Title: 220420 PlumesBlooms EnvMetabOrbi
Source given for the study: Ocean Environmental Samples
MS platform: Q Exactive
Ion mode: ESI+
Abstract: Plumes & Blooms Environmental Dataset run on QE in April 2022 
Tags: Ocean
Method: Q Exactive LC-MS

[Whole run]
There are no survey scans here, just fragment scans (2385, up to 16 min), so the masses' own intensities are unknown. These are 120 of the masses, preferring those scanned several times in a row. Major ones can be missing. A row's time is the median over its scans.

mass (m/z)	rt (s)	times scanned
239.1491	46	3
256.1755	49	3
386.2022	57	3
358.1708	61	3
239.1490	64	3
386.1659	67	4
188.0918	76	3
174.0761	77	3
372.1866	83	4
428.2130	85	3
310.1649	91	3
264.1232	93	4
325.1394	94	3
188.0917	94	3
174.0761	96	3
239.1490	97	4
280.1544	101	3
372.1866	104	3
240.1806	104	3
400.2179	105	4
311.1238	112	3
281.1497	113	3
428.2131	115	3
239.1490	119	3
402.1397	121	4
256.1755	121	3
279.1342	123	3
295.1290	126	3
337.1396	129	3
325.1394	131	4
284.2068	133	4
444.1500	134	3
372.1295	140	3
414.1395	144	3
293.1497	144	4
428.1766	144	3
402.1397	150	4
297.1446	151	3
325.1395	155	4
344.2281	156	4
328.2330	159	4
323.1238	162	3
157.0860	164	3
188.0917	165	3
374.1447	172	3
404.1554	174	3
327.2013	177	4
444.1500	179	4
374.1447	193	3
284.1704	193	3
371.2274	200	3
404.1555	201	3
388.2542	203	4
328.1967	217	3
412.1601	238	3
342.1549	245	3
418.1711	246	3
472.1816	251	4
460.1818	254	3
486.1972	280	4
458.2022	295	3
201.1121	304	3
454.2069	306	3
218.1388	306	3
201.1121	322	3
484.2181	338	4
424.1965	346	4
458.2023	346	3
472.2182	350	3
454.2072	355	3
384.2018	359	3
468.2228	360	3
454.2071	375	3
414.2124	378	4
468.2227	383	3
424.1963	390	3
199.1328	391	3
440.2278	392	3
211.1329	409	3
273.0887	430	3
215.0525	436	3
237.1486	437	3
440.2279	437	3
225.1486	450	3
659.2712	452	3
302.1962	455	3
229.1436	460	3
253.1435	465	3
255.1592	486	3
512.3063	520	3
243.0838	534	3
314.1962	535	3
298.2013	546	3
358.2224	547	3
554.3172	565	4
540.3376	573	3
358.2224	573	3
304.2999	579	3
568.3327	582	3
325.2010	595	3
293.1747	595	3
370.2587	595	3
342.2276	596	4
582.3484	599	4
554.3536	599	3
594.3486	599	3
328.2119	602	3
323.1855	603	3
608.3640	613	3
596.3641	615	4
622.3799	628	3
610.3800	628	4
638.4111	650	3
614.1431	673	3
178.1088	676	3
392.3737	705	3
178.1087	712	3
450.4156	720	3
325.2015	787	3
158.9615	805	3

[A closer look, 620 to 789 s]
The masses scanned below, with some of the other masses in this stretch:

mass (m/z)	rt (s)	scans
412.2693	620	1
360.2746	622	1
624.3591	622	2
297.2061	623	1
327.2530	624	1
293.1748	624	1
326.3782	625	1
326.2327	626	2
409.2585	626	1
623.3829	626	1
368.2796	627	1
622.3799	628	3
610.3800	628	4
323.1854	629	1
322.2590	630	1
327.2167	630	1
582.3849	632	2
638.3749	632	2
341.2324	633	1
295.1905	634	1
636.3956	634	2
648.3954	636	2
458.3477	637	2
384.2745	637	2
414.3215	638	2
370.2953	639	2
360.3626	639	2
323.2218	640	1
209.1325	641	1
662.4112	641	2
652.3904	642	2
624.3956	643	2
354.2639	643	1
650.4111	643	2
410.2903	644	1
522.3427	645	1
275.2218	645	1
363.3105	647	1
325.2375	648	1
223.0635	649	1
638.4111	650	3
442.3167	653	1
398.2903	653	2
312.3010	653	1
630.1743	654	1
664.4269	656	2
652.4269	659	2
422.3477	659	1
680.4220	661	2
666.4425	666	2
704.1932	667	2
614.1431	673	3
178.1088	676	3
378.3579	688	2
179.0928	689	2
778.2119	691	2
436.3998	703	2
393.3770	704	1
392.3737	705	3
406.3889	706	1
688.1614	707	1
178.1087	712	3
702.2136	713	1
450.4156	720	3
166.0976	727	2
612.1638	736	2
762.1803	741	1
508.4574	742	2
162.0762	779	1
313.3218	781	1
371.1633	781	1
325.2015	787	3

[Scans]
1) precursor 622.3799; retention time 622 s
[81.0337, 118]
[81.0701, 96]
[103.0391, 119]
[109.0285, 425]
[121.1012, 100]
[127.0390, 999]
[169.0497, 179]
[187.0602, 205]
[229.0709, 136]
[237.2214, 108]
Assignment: C30H56NO12+; most likely C30H52O12 as [M+NH4]+. No structure assigned. Estimated probability 0.98. Class: Saccharolipids.
Peaks:
  237.2214 C16H29O+
  229.0709 C10H13O6+
  187.0602 C8H11O5+
  169.0497 C8H9O4+
  127.0390 C6H7O3+
  121.1012 C9H13+
  109.0285 C6H5O2+
  103.0391 C4H7O3+
  81.0701 C6H9+
  81.0337 C5H5O+

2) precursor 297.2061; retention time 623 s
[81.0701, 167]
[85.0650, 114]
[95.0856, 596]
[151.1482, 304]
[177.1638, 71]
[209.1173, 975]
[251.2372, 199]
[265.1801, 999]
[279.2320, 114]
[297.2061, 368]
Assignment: Best ion formula, uncertain: C17H29O4+. Estimated probability 0.88.
Peaks:
  297.2061 precursor
  265.1801 C16H25O3+ (CH4O lost)
  209.1173 C12H17O3+ (C5H12O lost)
  177.1638 C13H21+
  151.1482 C11H19+
  95.0856 C7H11+
  85.0650 C5H9O+
  81.0701 C6H9+

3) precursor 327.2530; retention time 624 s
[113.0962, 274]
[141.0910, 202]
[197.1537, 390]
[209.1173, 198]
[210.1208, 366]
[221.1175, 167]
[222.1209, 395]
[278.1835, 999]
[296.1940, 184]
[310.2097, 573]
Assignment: Best ion formula, uncertain: C19H35O4+. This scan alone may not settle the call.

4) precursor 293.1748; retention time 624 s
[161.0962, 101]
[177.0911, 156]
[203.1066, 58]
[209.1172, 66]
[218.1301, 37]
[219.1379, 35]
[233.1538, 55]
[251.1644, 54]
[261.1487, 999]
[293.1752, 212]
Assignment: Ion formula C17H25O4+; adduct and structure open. Estimated probability 1.00.
Peaks:
  293.1752 precursor
  261.1487 C16H21O3+ (CH4O lost)
  251.1644 C15H23O3+ (C2H2O lost)
  233.1538 C15H21O2+ (C2H4O2 lost)
  209.1172 C12H17O3+ (C5H8O lost)
  203.1066 C13H15O2+ (C4H10O2 lost)
  177.0911 C11H13O2+
  161.0962 C11H13O+

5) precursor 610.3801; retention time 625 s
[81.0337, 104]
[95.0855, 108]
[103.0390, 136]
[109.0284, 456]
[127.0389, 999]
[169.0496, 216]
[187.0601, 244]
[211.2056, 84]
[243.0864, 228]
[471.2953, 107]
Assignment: C29H56NO12+; most likely C29H52O12 as [M+NH4]+. No structure assigned. Estimated probability 0.96. Class: Saccharolipids.
Peaks:
  243.0864 C11H15O6+
  211.2056 C14H27O+
  187.0601 C8H11O5+
  169.0496 C8H9O4+
  127.0389 C6H7O3+
  109.0284 C6H5O2+
  103.0390 C4H7O3+
  95.0855 C7H11+
  81.0337 C5H5O+

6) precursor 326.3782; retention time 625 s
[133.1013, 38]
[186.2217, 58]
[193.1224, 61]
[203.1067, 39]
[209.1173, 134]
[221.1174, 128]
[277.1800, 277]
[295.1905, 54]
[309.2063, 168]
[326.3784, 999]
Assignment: Best ion formula, uncertain: C22H48N+. This spectrum alone may not be enough to confirm it.

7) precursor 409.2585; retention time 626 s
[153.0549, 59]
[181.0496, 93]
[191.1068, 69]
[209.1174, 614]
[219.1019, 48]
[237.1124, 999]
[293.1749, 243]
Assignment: C23H37O6+; most likely C23H36O6 as [M+H]+. No structure assigned. Estimated probability 0.85.
Peaks:
  293.1749 C17H25O4+
  237.1124 C13H17O4+
  219.1019 C13H15O3+
  209.1174 C12H17O3+
  191.1068 C12H15O2+
  181.0496 C9H9O4+
  153.0549 C8H9O3+

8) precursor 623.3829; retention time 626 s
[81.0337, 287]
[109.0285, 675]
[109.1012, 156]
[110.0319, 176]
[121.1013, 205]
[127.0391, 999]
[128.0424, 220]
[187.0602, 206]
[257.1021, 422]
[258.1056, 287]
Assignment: C30H56NO12+; most likely C30H52O12 as [M+NH4]+. No structure assigned. Estimated probability 0.92. Class: Saccharolipids. The selected precursor is its M+1 isotope peak.

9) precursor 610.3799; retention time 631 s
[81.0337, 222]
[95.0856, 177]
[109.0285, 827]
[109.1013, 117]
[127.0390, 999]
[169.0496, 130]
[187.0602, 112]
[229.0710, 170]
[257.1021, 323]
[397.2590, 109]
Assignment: C29H56NO12+; most likely C29H52O12 as [M+NH4]+. No structure assigned. Estimated probability 0.96. Class: Saccharolipids.
Peaks:
  257.1021 C12H17O6+
  229.0710 C10H13O6+
  187.0602 C8H11O5+
  169.0496 C8H9O4+
  127.0390 C6H7O3+
  109.1013 C8H13+
  109.0285 C6H5O2+
  95.0856 C7H11+
  81.0337 C5H5O+

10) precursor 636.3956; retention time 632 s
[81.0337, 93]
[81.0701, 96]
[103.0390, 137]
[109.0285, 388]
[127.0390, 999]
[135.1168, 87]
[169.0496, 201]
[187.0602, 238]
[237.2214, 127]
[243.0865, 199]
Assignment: C31H58NO12+; most likely C31H54O12 as [M+NH4]+. No structure assigned. Estimated probability 0.97.
Peaks:
  243.0865 C11H15O6+
  237.2214 C16H29O+
  187.0602 C8H11O5+
  169.0496 C8H9O4+
  135.1168 C10H15+
  127.0390 C6H7O3+
  109.0285 C6H5O2+
  103.0390 C4H7O3+
  81.0701 C6H9+
  81.0337 C5H5O+

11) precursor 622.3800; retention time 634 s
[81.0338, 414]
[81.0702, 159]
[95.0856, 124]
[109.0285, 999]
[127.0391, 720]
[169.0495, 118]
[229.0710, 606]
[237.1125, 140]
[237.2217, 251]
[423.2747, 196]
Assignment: C30H56NO12+; most likely C30H52O12 as [M+NH4]+. No structure assigned. Estimated probability 0.99. Class: Saccharolipids.
Peaks:
  237.2217 C16H29O+
  237.1125 C13H17O4+
  229.0710 C10H13O6+
  169.0495 C8H9O4+
  127.0391 C6H7O3+
  109.0285 C6H5O2+
  95.0856 C7H11+
  81.0702 C6H9+
  81.0338 C5H5O+

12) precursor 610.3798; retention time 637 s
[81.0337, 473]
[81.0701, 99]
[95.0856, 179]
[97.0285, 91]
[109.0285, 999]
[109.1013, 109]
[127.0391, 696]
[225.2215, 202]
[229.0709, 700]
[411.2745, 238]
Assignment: C29H56NO12+; most likely C29H52O12 as [M+NH4]+. No structure assigned. Estimated probability 0.96. Class: Saccharolipids.
Peaks:
  229.0709 C10H13O6+
  225.2215 C15H29O+
  127.0391 C6H7O3+
  109.1013 C8H13+
  109.0285 C6H5O2+
  97.0285 C5H5O2+
  95.0856 C7H11+
  81.0701 C6H9+
  81.0337 C5H5O+

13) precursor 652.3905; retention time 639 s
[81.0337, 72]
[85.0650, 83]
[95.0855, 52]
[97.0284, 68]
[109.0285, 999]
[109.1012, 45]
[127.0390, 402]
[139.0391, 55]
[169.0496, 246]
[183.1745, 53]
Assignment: C31H58NO13+; most likely C31H54O13 as [M+NH4]+. No structure assigned. Estimated probability 0.96. Class: Saccharolipids.
Ranked candidates for C31H54O13 [M+NH4]+:
  CCCCCCCCCCCCCCC(=O)OC1C(OC(C)=O)C(COC(C)=O)OC(OCC(O)C(O)CO)C1OC(C)=O (0.09)
  CCCCCCCCCCCCCC(=O)OC1C(OC(C)=O)C(COC(C)=O)OC(OCC(O)C(O)CO)C1OC(=O)CC (in silico) (0.04)
  something else (0.87)
Peaks:
  183.1745 C12H23O+
  169.0496 C8H9O4+
  139.0391 C7H7O3+
  127.0390 C6H7O3+
  109.1012 C8H13+
  109.0285 C6H5O2+
  97.0284 C5H5O2+
  95.0855 C7H11+
  85.0650 C5H9O+
  81.0337 C5H5O+

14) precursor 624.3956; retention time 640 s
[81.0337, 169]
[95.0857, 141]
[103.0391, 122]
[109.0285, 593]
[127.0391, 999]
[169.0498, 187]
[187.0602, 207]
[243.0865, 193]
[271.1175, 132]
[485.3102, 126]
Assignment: C30H58NO12+; most likely C30H54O12 as [M+NH4]+. No structure assigned. Estimated probability 0.98. Class: Saccharolipids.
Peaks:
  271.1175 C13H19O6+
  243.0865 C11H15O6+
  187.0602 C8H11O5+
  169.0498 C8H9O4+
  127.0391 C6H7O3+
  109.0285 C6H5O2+
  103.0391 C4H7O3+
  95.0857 C7H11+
  81.0337 C5H5O+

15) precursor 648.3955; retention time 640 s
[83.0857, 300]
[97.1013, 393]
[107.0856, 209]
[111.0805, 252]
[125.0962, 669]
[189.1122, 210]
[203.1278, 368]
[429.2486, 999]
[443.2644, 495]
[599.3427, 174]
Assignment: C32H58NO12+; most likely C32H54O12 as [M+NH4]+. No structure assigned. Estimated probability 1.00.
Peaks:
  599.3427 C31H51O11+
  443.2644 C23H39O8+
  429.2486 C22H37O8+
  203.1278 C10H19O4+
  189.1122 C9H17O4+
  125.0962 C8H13O+
  111.0805 C7H11O+
  107.0856 C8H11+
  97.1013 C7H13+
  83.0857 C6H11+

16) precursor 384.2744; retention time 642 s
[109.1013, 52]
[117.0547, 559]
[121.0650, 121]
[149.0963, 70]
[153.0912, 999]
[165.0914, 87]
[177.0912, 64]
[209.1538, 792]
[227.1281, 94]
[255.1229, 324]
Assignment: Best ion formula, uncertain: C21H38NO5+. Estimated probability 0.85.
Peaks:
  255.1229 C13H19O5+
  227.1281 C12H19O4+
  209.1538 C13H21O2+
  177.0912 C11H13O2+
  165.0914 C10H13O2+
  153.0912 C9H13O2+
  149.0963 C10H13O+
  121.0650 C8H9O+
  117.0547 C5H9O3+
  109.1013 C8H13+

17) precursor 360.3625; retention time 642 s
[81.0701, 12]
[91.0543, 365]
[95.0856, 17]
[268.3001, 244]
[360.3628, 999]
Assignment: Ion formula C25H46N+; adduct and structure open. Estimated probability 1.00. Class: Benzene and substituted derivatives.
Peaks:
  360.3628 precursor
  268.3001 C18H38N+ (C7H8 lost)
  95.0856 C7H11+
  91.0543 C7H7+

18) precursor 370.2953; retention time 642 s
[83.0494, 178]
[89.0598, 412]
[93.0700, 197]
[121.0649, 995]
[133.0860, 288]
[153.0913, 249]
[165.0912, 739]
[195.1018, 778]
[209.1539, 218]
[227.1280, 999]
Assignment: C21H40NO4+; most likely C21H36O4 as [M+NH4]+. No structure assigned. Estimated probability 0.92. Class: Phenol ethers.
Ranked candidates for C21H36O4 [M+NH4]+:
  CCCCCCC(C)(C)c1ccc(OCCOCCOCCO)cc1 (0.29)
  something else (0.71)
Peaks:
  227.1280 C12H19O4+
  209.1539 C13H21O2+
  195.1018 C11H15O3+
  165.0912 C10H13O2+
  153.0913 C9H13O2+
  121.0649 C8H9O+
  93.0700 C7H9+
  83.0494 C5H7O+

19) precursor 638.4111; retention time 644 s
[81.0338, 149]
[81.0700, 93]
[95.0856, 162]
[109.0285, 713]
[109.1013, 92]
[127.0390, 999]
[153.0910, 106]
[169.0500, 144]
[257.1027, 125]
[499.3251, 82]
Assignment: C31H60NO12+; most likely C31H56O12 as [M+NH4]+. No structure assigned. Estimated probability 0.94. Class: Saccharolipids.
Peaks:
  257.1027 C12H17O6+
  169.0500 C8H9O4+
  153.0910 C9H13O2+
  127.0390 C6H7O3+
  109.1013 C8H13+
  109.0285 C6H5O2+
  95.0856 C7H11+
  81.0700 C6H9+
  81.0338 C5H5O+

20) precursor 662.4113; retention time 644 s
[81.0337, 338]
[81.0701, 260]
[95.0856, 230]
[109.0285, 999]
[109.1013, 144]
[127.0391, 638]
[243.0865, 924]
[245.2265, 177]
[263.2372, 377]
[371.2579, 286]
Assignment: C33H60NO12+; most likely C33H56O12 as [M+NH4]+. No structure assigned. Estimated probability 0.98.
Peaks:
  263.2372 C18H31O+
  245.2265 C18H29+
  243.0865 C11H15O6+
  127.0391 C6H7O3+
  109.1013 C8H13+
  109.0285 C6H5O2+
  95.0856 C7H11+
  81.0701 C6H9+
  81.0337 C5H5O+

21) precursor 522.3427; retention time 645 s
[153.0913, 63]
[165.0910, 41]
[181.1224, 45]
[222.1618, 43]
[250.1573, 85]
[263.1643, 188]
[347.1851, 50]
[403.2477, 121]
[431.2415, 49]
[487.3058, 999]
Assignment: C29H48NO7+; most likely C29H44O7 as [M+NH4]+. No structure assigned. Estimated probability 0.88.
Peaks:
  487.3058 C29H43O6+ (H2O + NH3 lost)
  403.2477 C24H35O5+
  347.1851 C20H27O5+
  263.1643 C16H23O3+
  181.1224 C11H17O2+
  165.0910 C10H13O2+
  153.0913 C9H13O2+

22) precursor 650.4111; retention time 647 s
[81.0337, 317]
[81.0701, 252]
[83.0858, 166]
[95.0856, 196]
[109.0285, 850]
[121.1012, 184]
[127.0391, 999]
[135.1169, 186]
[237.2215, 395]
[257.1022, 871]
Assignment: C32H60NO12+; most likely C32H56O12 as [M+NH4]+. No structure assigned. Estimated probability 0.97. Class: Saccharolipids.
Peaks:
  257.1022 C12H17O6+
  237.2215 C16H29O+
  135.1169 C10H15+
  127.0391 C6H7O3+
  121.1012 C9H13+
  109.0285 C6H5O2+
  95.0856 C7H11+
  83.0858 C6H11+
  81.0701 C6H9+
  81.0337 C5H5O+

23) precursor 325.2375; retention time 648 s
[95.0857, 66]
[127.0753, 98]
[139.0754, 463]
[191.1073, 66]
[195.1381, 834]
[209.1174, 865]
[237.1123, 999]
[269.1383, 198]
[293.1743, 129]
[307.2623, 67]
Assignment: C19H33O4+; most likely C19H32O4 as [M+H]+. No structure assigned. This scan alone may not settle the call. Estimated probability 0.74.
Peaks:
  209.1174 C12H17O3+
  195.1381 C12H19O2+
  139.0754 C8H11O2+
  127.0753 C7H11O2+
  95.0857 C7H11+

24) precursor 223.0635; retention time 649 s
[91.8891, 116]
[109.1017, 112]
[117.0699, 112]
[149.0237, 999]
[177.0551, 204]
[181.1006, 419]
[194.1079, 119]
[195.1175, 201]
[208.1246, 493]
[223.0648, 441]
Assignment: Small ions: 117.0699 C9H9+.

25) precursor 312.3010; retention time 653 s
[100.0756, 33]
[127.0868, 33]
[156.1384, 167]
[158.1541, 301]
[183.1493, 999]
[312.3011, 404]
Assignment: Best ion formula, uncertain: C18H38N3O+. Estimated probability 0.65.
Peaks:
  312.3011 precursor
  183.1493 C10H19N2O+
  158.1541 C9H20NO+
  156.1384 C9H18NO+

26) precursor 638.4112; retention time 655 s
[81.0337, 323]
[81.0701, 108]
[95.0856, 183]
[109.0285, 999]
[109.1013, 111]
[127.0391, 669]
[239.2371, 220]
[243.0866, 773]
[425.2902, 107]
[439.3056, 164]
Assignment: C31H60NO12+; most likely C31H56O12 as [M+NH4]+. No structure assigned. Estimated probability 0.98. Class: Saccharolipids.
Peaks:
  243.0866 C11H15O6+
  239.2371 C16H31O+
  127.0391 C6H7O3+
  109.1013 C8H13+
  109.0285 C6H5O2+
  95.0856 C7H11+
  81.0701 C6H9+
  81.0337 C5H5O+

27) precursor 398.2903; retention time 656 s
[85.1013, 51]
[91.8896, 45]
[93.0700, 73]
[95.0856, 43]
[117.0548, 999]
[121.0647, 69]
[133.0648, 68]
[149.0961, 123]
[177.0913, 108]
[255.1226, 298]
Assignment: C22H40NO5+; most likely C22H36O5 as [M+NH4]+. No structure assigned. Estimated probability 0.97. Class: Phenol ethers.
Peaks:
  255.1226 C13H19O5+
  177.0913 C11H13O2+
  149.0961 C10H13O+
  133.0648 C9H9O+
  121.0647 C8H9O+
  117.0548 C5H9O3+
  95.0856 C7H11+
  93.0700 C7H9+
  85.1013 C6H13+

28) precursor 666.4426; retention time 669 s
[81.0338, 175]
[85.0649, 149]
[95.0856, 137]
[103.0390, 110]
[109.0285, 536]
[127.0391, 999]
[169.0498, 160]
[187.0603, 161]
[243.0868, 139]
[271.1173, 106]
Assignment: Small ions: 169.0498 C8H9O4+, 127.0391 C6H7O3+, 109.0285 C6H5O2+, 103.0390 C4H7O3+, 95.0856 C7H11+, 85.0649 C5H9O+, 81.0338 C5H5O+.

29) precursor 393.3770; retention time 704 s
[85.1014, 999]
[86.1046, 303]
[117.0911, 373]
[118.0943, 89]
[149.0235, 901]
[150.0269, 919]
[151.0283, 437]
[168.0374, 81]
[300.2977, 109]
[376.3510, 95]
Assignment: Ion formula C22H50NO4+; adduct and structure open. The selected precursor is its M+1 isotope peak.

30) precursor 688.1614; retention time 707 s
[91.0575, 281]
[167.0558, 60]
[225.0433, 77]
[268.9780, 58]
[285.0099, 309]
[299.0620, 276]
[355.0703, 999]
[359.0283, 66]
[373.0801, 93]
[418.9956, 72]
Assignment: Likely siloxane background ion. Estimated probability 0.95.

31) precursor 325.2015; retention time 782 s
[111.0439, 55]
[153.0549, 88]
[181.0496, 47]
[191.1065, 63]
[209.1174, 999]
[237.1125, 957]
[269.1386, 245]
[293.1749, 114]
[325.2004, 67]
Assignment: C18H29O5+; most likely C18H28O5 as [M+H]+. No structure assigned. Estimated probability 0.84.
Peaks:
  325.2004 precursor
  293.1749 C17H25O4+ (CH4O lost)
  269.1386 C14H21O5+ (C4H8 lost)
  237.1125 C13H17O4+ (C5H12O lost)
  209.1174 C12H17O3+
  191.1065 C12H15O2+
  181.0496 C9H9O4+
  153.0549 C8H9O3+
  111.0439 C6H7O2+

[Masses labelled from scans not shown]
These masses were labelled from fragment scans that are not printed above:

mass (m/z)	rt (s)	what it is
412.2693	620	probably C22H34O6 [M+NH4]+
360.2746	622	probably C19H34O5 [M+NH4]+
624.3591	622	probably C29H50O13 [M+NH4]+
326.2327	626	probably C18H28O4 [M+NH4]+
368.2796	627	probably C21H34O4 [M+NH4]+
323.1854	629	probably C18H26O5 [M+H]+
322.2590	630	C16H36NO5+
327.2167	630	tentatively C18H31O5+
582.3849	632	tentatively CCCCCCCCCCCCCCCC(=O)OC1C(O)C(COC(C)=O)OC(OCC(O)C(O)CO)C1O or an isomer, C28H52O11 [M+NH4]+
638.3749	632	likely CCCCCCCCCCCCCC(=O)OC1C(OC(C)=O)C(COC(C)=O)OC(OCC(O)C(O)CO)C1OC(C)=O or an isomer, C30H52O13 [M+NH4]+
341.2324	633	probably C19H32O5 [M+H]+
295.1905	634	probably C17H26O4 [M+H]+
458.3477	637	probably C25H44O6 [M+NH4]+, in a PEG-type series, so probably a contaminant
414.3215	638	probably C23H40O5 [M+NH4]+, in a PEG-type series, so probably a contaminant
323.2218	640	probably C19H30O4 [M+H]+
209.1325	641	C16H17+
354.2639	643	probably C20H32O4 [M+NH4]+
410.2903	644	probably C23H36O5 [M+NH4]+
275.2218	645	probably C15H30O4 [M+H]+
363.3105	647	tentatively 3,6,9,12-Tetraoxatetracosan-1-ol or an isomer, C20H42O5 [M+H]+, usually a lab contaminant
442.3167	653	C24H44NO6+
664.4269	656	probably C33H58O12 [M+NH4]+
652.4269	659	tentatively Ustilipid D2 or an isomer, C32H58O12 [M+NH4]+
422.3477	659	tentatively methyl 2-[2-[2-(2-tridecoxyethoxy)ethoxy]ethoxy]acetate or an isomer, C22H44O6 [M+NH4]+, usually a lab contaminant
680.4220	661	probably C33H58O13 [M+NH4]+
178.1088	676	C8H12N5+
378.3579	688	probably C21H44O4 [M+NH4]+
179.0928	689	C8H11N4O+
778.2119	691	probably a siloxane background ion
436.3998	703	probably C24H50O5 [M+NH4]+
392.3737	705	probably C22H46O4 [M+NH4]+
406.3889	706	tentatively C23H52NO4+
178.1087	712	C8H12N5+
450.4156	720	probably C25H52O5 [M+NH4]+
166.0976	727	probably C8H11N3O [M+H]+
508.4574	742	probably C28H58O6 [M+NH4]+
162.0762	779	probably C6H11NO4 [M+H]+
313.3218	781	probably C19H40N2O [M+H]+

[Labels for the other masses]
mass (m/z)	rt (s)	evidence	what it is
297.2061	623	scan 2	tentatively C17H29O4+
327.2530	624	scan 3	tentatively C19H35O4+
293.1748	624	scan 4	C17H25O4+
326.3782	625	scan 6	tentatively C22H48N+
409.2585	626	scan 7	probably C23H36O6 [M+H]+
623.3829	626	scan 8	perhaps an isotope peak of C30H56NO12+
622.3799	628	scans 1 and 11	probably C30H52O12 [M+NH4]+
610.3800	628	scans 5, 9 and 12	probably C29H52O12 [M+NH4]+
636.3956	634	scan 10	probably C31H54O12 [M+NH4]+
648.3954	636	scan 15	probably C32H54O12 [M+NH4]+
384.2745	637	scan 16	tentatively C21H38NO5+
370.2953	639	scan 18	probably C21H36O4 [M+NH4]+, in a PEG-type series, so probably a contaminant
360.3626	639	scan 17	C25H46N+
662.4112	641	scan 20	probably C33H56O12 [M+NH4]+
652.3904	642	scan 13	probably C31H54O13 [M+NH4]+
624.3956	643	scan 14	probably C30H54O12 [M+NH4]+
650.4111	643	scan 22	probably C32H56O12 [M+NH4]+
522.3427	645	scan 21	probably C29H44O7 [M+NH4]+
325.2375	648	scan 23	probably C19H32O4 [M+H]+
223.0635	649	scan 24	unlabelled
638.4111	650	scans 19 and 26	probably C31H56O12 [M+NH4]+
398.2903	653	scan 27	probably C22H36O5 [M+NH4]+
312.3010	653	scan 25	tentatively C18H38N3O+
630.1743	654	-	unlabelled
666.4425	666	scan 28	unlabelled
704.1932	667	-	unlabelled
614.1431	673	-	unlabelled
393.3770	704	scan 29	perhaps an isotope peak of C22H50NO4+
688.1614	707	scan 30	probably a siloxane background ion
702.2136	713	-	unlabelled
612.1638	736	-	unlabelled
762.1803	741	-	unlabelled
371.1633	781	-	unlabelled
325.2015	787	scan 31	probably C18H28O5 [M+H]+